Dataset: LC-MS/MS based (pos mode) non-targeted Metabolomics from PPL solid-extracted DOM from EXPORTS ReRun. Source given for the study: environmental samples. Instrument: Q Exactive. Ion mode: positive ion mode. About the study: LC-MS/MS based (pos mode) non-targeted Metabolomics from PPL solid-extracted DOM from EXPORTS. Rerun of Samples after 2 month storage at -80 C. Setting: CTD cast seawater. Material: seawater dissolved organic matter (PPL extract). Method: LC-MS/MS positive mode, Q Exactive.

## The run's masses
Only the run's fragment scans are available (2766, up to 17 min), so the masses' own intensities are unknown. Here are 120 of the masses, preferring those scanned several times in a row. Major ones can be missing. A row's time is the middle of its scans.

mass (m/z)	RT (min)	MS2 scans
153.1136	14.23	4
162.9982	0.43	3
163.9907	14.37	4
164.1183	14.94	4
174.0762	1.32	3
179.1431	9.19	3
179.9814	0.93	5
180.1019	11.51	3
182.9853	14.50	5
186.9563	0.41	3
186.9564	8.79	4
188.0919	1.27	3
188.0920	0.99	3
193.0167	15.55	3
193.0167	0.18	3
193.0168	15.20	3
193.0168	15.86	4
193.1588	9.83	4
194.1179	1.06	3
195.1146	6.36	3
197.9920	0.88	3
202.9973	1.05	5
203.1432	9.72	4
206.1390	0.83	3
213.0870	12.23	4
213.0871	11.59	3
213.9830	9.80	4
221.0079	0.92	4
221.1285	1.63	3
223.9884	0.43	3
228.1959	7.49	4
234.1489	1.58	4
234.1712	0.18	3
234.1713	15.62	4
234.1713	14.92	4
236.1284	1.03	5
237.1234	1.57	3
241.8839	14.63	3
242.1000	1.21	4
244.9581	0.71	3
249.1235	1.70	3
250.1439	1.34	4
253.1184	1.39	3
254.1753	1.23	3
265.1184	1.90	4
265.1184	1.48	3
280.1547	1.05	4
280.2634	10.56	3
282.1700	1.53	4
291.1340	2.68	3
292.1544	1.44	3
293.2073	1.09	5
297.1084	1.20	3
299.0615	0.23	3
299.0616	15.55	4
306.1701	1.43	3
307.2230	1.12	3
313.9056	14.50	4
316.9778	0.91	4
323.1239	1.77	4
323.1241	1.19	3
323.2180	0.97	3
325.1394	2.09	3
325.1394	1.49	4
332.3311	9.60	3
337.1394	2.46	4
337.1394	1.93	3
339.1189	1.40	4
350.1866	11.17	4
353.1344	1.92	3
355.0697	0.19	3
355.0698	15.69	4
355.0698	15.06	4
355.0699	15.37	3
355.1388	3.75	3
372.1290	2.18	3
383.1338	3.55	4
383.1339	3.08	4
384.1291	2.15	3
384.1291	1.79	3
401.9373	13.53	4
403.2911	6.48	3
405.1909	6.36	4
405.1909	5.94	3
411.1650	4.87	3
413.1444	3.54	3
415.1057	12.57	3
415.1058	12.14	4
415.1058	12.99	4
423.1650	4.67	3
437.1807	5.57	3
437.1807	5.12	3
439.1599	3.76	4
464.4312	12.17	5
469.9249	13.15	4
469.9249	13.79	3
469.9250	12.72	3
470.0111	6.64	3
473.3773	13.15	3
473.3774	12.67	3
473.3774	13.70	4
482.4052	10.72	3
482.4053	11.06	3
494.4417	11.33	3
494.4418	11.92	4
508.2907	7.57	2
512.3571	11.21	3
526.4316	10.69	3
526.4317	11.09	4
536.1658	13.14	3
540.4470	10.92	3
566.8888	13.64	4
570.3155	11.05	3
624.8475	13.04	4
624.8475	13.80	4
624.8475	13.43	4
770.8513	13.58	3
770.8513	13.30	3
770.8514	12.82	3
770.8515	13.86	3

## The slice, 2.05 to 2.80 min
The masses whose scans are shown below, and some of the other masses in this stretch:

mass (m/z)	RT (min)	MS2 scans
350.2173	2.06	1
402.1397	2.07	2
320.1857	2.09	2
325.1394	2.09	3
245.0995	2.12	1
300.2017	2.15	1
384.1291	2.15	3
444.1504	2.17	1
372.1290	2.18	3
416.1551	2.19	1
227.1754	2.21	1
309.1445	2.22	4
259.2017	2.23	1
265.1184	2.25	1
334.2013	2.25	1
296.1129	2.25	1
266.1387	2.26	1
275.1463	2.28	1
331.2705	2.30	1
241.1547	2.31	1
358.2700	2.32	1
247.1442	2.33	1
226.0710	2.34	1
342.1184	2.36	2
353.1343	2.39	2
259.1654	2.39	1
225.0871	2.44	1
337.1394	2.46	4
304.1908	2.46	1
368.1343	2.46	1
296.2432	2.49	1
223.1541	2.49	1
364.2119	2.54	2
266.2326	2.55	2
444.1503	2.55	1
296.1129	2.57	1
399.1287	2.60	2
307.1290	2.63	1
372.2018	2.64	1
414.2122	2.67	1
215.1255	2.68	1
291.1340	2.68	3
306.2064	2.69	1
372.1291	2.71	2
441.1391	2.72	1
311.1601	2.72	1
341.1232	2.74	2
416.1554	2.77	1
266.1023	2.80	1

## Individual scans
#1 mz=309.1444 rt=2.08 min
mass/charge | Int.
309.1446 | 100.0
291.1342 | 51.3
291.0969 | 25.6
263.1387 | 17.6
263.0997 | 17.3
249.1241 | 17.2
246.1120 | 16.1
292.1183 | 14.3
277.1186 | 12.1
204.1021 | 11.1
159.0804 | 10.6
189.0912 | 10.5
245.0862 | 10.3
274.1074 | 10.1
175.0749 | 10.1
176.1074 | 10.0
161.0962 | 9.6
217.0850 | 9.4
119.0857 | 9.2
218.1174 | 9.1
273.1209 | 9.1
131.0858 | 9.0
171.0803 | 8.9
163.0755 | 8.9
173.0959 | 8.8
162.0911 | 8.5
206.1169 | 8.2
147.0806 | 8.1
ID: Composition C15H21N2O5+; not identified further. (p = 0.99).
Fragment ions:
  309.1446 C15H21N2O5+ precursor
  292.1183 C15H18NO5+ loss of NH3
  291.1342 C15H19N2O4+ loss of H2O
  277.1186 C14H17N2O4+ loss of CH4O
  274.1074 C15H16NO4+ loss of H2O + NH3
  249.1241 C13H17N2O3+ loss of C2H4O2
  218.1174 C13H16NO2+ loss of C2H5NO3
  204.1021 C12H14NO2+
  189.0912 C12H13O2+
  176.1074 C11H14NO+
  175.0749 C11H11O2+
  173.0959 C12H13O+
  171.0803 C12H11O+
  163.0755 C10H11O2+
  162.0911 C10H12NO+
  161.0962 C11H13O+
  159.0804 C11H11O+
  147.0806 C10H11O+
  131.0858 C10H11+
  119.0857 C9H11+

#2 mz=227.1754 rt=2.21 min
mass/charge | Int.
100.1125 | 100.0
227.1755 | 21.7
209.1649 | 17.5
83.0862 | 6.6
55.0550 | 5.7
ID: Composition C12H23N2O2+; not identified further. (p = 1.00).
Fragment ions:
  227.1755 C12H23N2O2+ precursor
  209.1649 C12H21N2O+ loss of H2O
  100.1125 C6H14N+
  83.0862 C6H11+
  55.0550 C4H7+

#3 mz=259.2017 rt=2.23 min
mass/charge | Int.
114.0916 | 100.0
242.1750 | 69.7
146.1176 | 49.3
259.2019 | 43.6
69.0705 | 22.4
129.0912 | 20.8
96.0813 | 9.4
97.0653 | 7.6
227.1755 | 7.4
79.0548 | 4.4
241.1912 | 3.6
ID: Likely formula C13H26N2O3 ([M+H]+, ion C13H27N2O3+). (p = 0.99).
Structure candidates for C13H26N2O3 [M+H]+, most likely first:
  14% methyl 6-(6-aminohexanoylamino)hexanoate, COC(=O)CCCCCNC(=O)CCCCCN (in silico)
  86% none of these
Fragment ions:
  259.2019 C13H27N2O3+ precursor
  242.1750 C13H24NO3+ loss of NH3
  227.1755 C12H23N2O2+ loss of CH4O
  146.1176 C7H16NO2+
  129.0912 C7H13O2+
  114.0916 C6H12NO+
  97.0653 C6H9O+
  96.0813 C6H10N+
  79.0548 C6H7+
  69.0705 C5H9+

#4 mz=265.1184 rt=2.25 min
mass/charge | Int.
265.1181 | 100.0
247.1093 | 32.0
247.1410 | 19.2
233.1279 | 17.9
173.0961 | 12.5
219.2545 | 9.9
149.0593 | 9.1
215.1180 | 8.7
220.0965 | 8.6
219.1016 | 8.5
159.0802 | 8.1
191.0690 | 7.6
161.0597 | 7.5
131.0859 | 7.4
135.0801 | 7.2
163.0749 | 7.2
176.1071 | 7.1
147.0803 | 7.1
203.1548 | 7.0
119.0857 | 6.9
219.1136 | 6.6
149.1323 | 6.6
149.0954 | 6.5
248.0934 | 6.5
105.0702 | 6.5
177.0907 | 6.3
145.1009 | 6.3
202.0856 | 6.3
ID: Composition C13H17N2O4+; not identified further. (p = 0.98).
Fragment ions:
  265.1181 C13H17N2O4+ precursor
  248.0934 C13H14NO4+ loss of NH3
  247.1093 C13H15N2O3+ loss of H2O
  219.1136 C12H15N2O2+ loss of CH2O2
  177.0907 C11H13O2+ loss of C2H4N2O2
  176.1071 C11H14NO+ loss of C2H3NO3
  173.0961 C12H13O+ loss of CH4N2O3
  163.0749 C10H11O2+
  161.0597 C10H9O2+
  159.0802 C11H11O+
  149.1323 C11H17+
  149.0593 C9H9O2+
  147.0803 C10H11O+
  145.1009 C11H13+
  135.0801 C9H11O+
  131.0859 C10H11+
  119.0857 C9H11+
  105.0702 C8H9+

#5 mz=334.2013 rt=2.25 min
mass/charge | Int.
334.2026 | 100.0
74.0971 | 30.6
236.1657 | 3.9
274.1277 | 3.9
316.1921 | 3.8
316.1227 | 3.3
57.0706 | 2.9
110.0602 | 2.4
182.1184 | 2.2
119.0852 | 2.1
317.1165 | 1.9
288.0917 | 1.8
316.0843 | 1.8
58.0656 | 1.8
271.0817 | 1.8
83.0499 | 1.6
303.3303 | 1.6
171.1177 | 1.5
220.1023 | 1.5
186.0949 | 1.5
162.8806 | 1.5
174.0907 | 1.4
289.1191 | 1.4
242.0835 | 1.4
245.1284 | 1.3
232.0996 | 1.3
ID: Composition C19H28NO4+; not identified further. (p = 0.99).
Fragment ions:
  334.2026 C19H28NO4+ precursor
  316.1921 C19H26NO3+ loss of H2O
  236.1657 C14H22NO2+ loss of C5H6O2
  182.1184 C10H16NO2+
  171.1177 C13H15+
  119.0852 C9H11+
  110.0602 C6H8NO+
  83.0499 C5H7O+
  74.0971 C4H12N+
  58.0656 C3H8N+
  57.0706 C4H9+

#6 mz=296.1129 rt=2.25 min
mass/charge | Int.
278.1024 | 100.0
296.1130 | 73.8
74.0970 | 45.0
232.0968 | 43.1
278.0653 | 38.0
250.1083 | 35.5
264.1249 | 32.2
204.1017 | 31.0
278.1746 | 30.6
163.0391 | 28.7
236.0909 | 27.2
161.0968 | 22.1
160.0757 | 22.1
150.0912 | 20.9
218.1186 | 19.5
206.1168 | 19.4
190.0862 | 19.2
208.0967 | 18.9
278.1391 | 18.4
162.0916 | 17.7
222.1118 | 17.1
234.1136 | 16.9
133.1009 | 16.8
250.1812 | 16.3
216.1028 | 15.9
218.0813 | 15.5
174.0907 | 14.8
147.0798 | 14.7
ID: Likely formula C14H17NO6 ([M+H]+, ion C14H18NO6+). (p = 0.92).
Fragment ions:
  296.1130 C14H18NO6+ precursor
  278.1024 C14H16NO5+ loss of H2O
  250.1083 C13H16NO4+ loss of CH2O2
  234.1136 C13H16NO3+ loss of CH2O3
  232.0968 C13H14NO3+ loss of CH2O2 + H2O
  218.1186 C13H16NO2+ loss of CH2O4
  218.0813 C12H12NO3+ loss of C2H6O3
  216.1028 C13H14NO2+ loss of CH4O4
  208.0967 C11H14NO3+ loss of C3H4O3
  204.1017 C12H14NO2+ loss of C2H4O4
  190.0862 C11H12NO2+
  163.0391 C9H7O3+
  162.0916 C10H12NO+
  161.0968 C11H13O+
  160.0757 C10H10NO+
  150.0912 C9H12NO+
  133.1009 C10H13+
  74.0970 C4H12N+

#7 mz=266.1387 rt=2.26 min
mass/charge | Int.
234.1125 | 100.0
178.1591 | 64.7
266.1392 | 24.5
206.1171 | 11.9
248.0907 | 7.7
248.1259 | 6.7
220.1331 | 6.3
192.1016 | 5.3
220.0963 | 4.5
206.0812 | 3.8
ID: Composition C14H20NO4+; not identified further. (p = 1.00).
Fragment ions:
  266.1392 C14H20NO4+ precursor
  234.1125 C13H16NO3+ loss of CH4O
  220.1331 C13H18NO2+ loss of CH2O2
  192.1016 C11H14NO2+ loss of C3H6O2
  178.1591 C12H20N+ loss of C2O4

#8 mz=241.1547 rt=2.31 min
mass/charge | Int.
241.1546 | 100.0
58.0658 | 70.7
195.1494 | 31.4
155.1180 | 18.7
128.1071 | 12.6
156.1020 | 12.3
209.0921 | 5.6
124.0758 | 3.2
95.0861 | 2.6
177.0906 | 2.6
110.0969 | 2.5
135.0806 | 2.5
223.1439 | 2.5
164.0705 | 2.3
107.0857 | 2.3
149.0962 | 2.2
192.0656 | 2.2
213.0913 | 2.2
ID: Composition C12H21N2O3+; not identified further. (p = 0.99).
Fragment ions:
  241.1546 C12H21N2O3+ precursor
  195.1494 C11H19N2O+ loss of CH2O2
  156.1020 C8H14NO2+ loss of C4H7NO
  155.1180 C8H15N2O+ loss of C4H6O2
  128.1071 C7H14NO+
  124.0758 C7H10NO+
  58.0658 C3H8N+

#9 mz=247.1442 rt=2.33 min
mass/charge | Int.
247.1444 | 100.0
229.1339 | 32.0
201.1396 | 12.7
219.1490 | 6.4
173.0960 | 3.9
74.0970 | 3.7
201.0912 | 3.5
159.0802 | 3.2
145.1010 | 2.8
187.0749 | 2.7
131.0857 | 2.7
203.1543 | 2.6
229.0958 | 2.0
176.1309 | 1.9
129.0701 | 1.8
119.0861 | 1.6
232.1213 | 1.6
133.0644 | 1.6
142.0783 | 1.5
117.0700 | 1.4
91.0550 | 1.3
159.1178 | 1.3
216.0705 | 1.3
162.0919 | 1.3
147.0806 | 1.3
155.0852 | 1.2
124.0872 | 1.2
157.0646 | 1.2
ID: Composition C14H19N2O2+; not identified further. (p = 0.98).
Fragment ions:
  247.1444 C14H19N2O2+ precursor
  229.1339 C14H17N2O+ loss of H2O
  219.1490 C13H19N2O+ loss of CO
  203.1543 C13H19N2+ loss of CO2
  201.1396 C13H17N2+ loss of CH2O2
  201.0912 C13H13O2+ loss of CH6N2
  173.0960 C12H13O+ loss of C2H6N2O
  159.1178 C12H15+ loss of C2H4N2O2
  159.0802 C11H11O+ loss of C3H8N2O
  145.1010 C11H13+
  133.0644 C9H9O+
  131.0857 C10H11+
  129.0701 C10H9+
  119.0861 C9H11+
  117.0700 C9H9+
  91.0550 C7H7+
  74.0970 C4H12N+

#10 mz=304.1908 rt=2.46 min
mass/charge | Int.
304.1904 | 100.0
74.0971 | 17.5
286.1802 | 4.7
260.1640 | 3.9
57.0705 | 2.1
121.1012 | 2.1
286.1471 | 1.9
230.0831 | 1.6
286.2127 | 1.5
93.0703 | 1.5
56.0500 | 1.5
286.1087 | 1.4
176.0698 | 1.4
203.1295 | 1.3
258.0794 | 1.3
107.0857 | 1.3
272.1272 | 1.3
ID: Composition C18H26NO3+; not identified further. (p = 0.98).
Fragment ions:
  304.1904 C18H26NO3+ precursor
  286.1802 C18H24NO2+ loss of H2O
  121.1012 C9H13+
  107.0857 C8H11+
  93.0703 C7H9+
  74.0971 C4H12N+
  57.0705 C4H9+
  56.0500 C3H6N+

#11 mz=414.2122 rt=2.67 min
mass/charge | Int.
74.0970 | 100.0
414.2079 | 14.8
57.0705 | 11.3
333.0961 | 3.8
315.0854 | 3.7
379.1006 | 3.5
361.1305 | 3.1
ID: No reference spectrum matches. No formula scored well. By mass alone: 74.0970 C4H12N+, 57.0705 C4H9+.

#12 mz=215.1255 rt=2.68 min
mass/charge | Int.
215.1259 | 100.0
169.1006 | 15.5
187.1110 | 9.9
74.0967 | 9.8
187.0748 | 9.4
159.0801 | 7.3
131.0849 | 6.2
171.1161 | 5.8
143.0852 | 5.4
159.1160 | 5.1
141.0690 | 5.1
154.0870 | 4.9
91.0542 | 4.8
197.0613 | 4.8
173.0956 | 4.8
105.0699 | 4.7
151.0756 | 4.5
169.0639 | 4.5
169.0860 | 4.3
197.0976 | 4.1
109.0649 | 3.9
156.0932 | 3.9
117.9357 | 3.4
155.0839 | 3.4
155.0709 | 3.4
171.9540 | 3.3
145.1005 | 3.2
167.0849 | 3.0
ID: Composition C9H20NaO4+; not identified further. This ion alone may not settle the call.

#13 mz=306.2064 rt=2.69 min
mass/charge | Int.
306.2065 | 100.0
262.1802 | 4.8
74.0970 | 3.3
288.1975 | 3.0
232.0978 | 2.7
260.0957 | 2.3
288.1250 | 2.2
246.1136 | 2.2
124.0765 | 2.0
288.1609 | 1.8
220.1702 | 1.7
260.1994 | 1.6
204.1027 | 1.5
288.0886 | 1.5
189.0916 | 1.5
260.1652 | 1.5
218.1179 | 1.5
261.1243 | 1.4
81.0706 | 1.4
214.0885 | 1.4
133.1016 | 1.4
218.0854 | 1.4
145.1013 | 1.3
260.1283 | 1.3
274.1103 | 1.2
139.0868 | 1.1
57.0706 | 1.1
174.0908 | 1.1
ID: Likely formula C18H27NO3 ([M+H]+, ion C18H28NO3+). (p = 0.72).
Structure candidates for C18H27NO3 [M+H]+, most likely first:
  14% CC(C)CC1CN2CCc3cc(CO)c(O)cc3C2CC1O
  10% CC(C)CC1CN2CCc3cc(O)c(CO)cc3C2CC1O
  7% COc1cc2c(cc1O)CCN1CC(CC(C)C)C(O)CC21
  69% none of these
Fragment ions:
  306.2065 C18H28NO3+ precursor
  288.1975 C18H26NO2+ loss of H2O
  262.1802 C16H24NO2+ loss of C2H4O
  260.1652 C16H22NO2+ loss of C2H6O
  220.1702 C14H22NO+ loss of C4H6O2
  218.1179 C13H16NO2+ loss of C5H12O
  204.1027 C12H14NO2+
  189.0916 C12H13O2+
  145.1013 C11H13+
  133.1016 C10H13+
  124.0765 C7H10NO+
  81.0706 C6H9+
  74.0970 C4H12N+
  57.0706 C4H9+

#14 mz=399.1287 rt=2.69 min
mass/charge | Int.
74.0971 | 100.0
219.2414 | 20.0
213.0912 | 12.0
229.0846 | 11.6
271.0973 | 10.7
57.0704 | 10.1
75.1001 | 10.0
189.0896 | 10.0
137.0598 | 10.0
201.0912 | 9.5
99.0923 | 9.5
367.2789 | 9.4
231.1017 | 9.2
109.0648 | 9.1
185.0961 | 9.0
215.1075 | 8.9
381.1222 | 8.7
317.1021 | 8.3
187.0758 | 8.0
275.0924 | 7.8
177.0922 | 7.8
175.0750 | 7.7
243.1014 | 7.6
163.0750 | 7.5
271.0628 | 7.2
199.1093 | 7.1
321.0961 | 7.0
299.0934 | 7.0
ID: Ion formula probably C18H23O10+. A better scan would help confirm this. Some main peaks are unassigned, so the spectrum may be mixed.

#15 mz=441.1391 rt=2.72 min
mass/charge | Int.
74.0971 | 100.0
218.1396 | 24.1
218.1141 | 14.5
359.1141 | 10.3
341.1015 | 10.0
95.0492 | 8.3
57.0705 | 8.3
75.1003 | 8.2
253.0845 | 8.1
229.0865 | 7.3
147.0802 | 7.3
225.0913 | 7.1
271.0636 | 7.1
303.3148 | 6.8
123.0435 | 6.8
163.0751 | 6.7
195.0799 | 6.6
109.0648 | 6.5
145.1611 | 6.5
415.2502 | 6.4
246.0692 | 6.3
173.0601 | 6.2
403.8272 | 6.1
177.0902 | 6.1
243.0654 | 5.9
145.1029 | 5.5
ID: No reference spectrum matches. No formula scored well. By mass alone: 109.0648 C7H9O+, 95.0492 C6H7O+, 74.0971 C4H12N+, 57.0705 C4H9+.

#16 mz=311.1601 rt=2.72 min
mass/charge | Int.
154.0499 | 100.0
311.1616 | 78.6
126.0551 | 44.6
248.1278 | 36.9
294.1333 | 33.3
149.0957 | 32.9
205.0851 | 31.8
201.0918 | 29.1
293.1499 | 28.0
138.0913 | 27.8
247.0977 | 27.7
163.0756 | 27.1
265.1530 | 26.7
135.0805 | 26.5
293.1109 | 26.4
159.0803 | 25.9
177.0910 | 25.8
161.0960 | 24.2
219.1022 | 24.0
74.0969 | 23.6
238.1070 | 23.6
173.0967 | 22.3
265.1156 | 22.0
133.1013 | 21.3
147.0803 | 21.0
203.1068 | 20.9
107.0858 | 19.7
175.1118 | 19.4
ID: Ion formula probably C15H23N2O5+. (p = 0.87).
Fragment ions:
  311.1616 C15H23N2O5+ precursor
  293.1499 C15H21N2O4+ loss of H2O
  247.0977 C14H15O4+
  219.1022 C13H15O3+ loss of C2H8N2O2
  203.1068 C13H15O2+
  201.0918 C13H13O2+
  177.0910 C11H13O2+
  175.1118 C12H15O+
  173.0967 C12H13O+
  163.0756 C10H11O2+
  161.0960 C11H13O+
  159.0803 C11H11O+
  154.0499 C7H8NO3+
  149.0957 C10H13O+
  147.0803 C10H11O+
  138.0913 C8H12NO+
  135.0805 C9H11O+
  133.1013 C10H13+
  126.0551 C6H8NO2+
  107.0858 C8H11+
  74.0969 C4H12N+

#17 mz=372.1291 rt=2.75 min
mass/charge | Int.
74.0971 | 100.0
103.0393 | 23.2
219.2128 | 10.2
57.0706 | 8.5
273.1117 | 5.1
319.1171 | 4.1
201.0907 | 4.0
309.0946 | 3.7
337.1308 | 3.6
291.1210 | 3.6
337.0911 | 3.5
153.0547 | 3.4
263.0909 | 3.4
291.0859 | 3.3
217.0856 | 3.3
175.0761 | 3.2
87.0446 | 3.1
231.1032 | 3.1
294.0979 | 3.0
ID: Ion formula probably C16H22NO9+. (p = 0.65).
Fragment ions:
  201.0907 C13H13O2+
  103.0393 C4H7O3+
  74.0971 C4H12N+
  57.0706 C4H9+

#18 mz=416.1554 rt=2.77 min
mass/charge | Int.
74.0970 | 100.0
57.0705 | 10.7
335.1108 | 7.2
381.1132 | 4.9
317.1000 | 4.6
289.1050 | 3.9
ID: Ion formula probably C18H26NO10+. A better scan would help confirm this. (p = 0.87).
Fragment ions:
  57.0705 C4H9+

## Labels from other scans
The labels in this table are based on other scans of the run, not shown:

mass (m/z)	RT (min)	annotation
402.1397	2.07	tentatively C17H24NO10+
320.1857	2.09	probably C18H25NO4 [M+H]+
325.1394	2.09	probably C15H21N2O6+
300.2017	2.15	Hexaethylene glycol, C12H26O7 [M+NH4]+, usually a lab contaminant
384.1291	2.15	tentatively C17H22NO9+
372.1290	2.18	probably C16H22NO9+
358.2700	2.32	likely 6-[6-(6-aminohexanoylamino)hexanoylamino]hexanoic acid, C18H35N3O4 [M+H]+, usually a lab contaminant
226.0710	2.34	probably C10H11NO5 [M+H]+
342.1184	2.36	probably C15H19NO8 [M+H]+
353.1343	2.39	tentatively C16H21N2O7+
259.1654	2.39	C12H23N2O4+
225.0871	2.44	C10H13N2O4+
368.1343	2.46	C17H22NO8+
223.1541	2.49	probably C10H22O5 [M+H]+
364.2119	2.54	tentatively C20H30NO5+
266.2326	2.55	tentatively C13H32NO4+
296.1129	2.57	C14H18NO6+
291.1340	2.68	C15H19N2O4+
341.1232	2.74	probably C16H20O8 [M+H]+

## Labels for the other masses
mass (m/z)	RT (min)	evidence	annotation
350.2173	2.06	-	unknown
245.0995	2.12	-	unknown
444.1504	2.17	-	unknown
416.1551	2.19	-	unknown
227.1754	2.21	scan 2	C12H23N2O2+
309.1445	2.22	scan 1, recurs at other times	C15H21N2O5+ (perhaps background, or a peak's tail)
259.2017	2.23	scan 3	probably C13H26N2O3 [M+H]+
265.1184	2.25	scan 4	C13H17N2O4+
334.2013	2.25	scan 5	C19H28NO4+
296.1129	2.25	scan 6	probably C14H17NO6 [M+H]+
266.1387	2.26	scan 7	C14H20NO4+
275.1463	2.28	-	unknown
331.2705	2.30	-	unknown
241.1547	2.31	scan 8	C12H21N2O3+
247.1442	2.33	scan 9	C14H19N2O2+
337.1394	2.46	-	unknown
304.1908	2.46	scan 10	C18H26NO3+
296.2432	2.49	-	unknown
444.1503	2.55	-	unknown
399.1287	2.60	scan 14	tentatively C18H23O10+ (the spectrum may be mixed)
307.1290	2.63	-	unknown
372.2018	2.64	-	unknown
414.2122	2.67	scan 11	unknown
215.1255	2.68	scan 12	probably C9H20NaO4+
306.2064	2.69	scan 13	probably C18H27NO3 [M+H]+
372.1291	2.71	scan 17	tentatively C16H22NO9+
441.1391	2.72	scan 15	unknown
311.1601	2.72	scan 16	tentatively C15H23N2O5+
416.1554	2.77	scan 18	tentatively C18H26NO10+
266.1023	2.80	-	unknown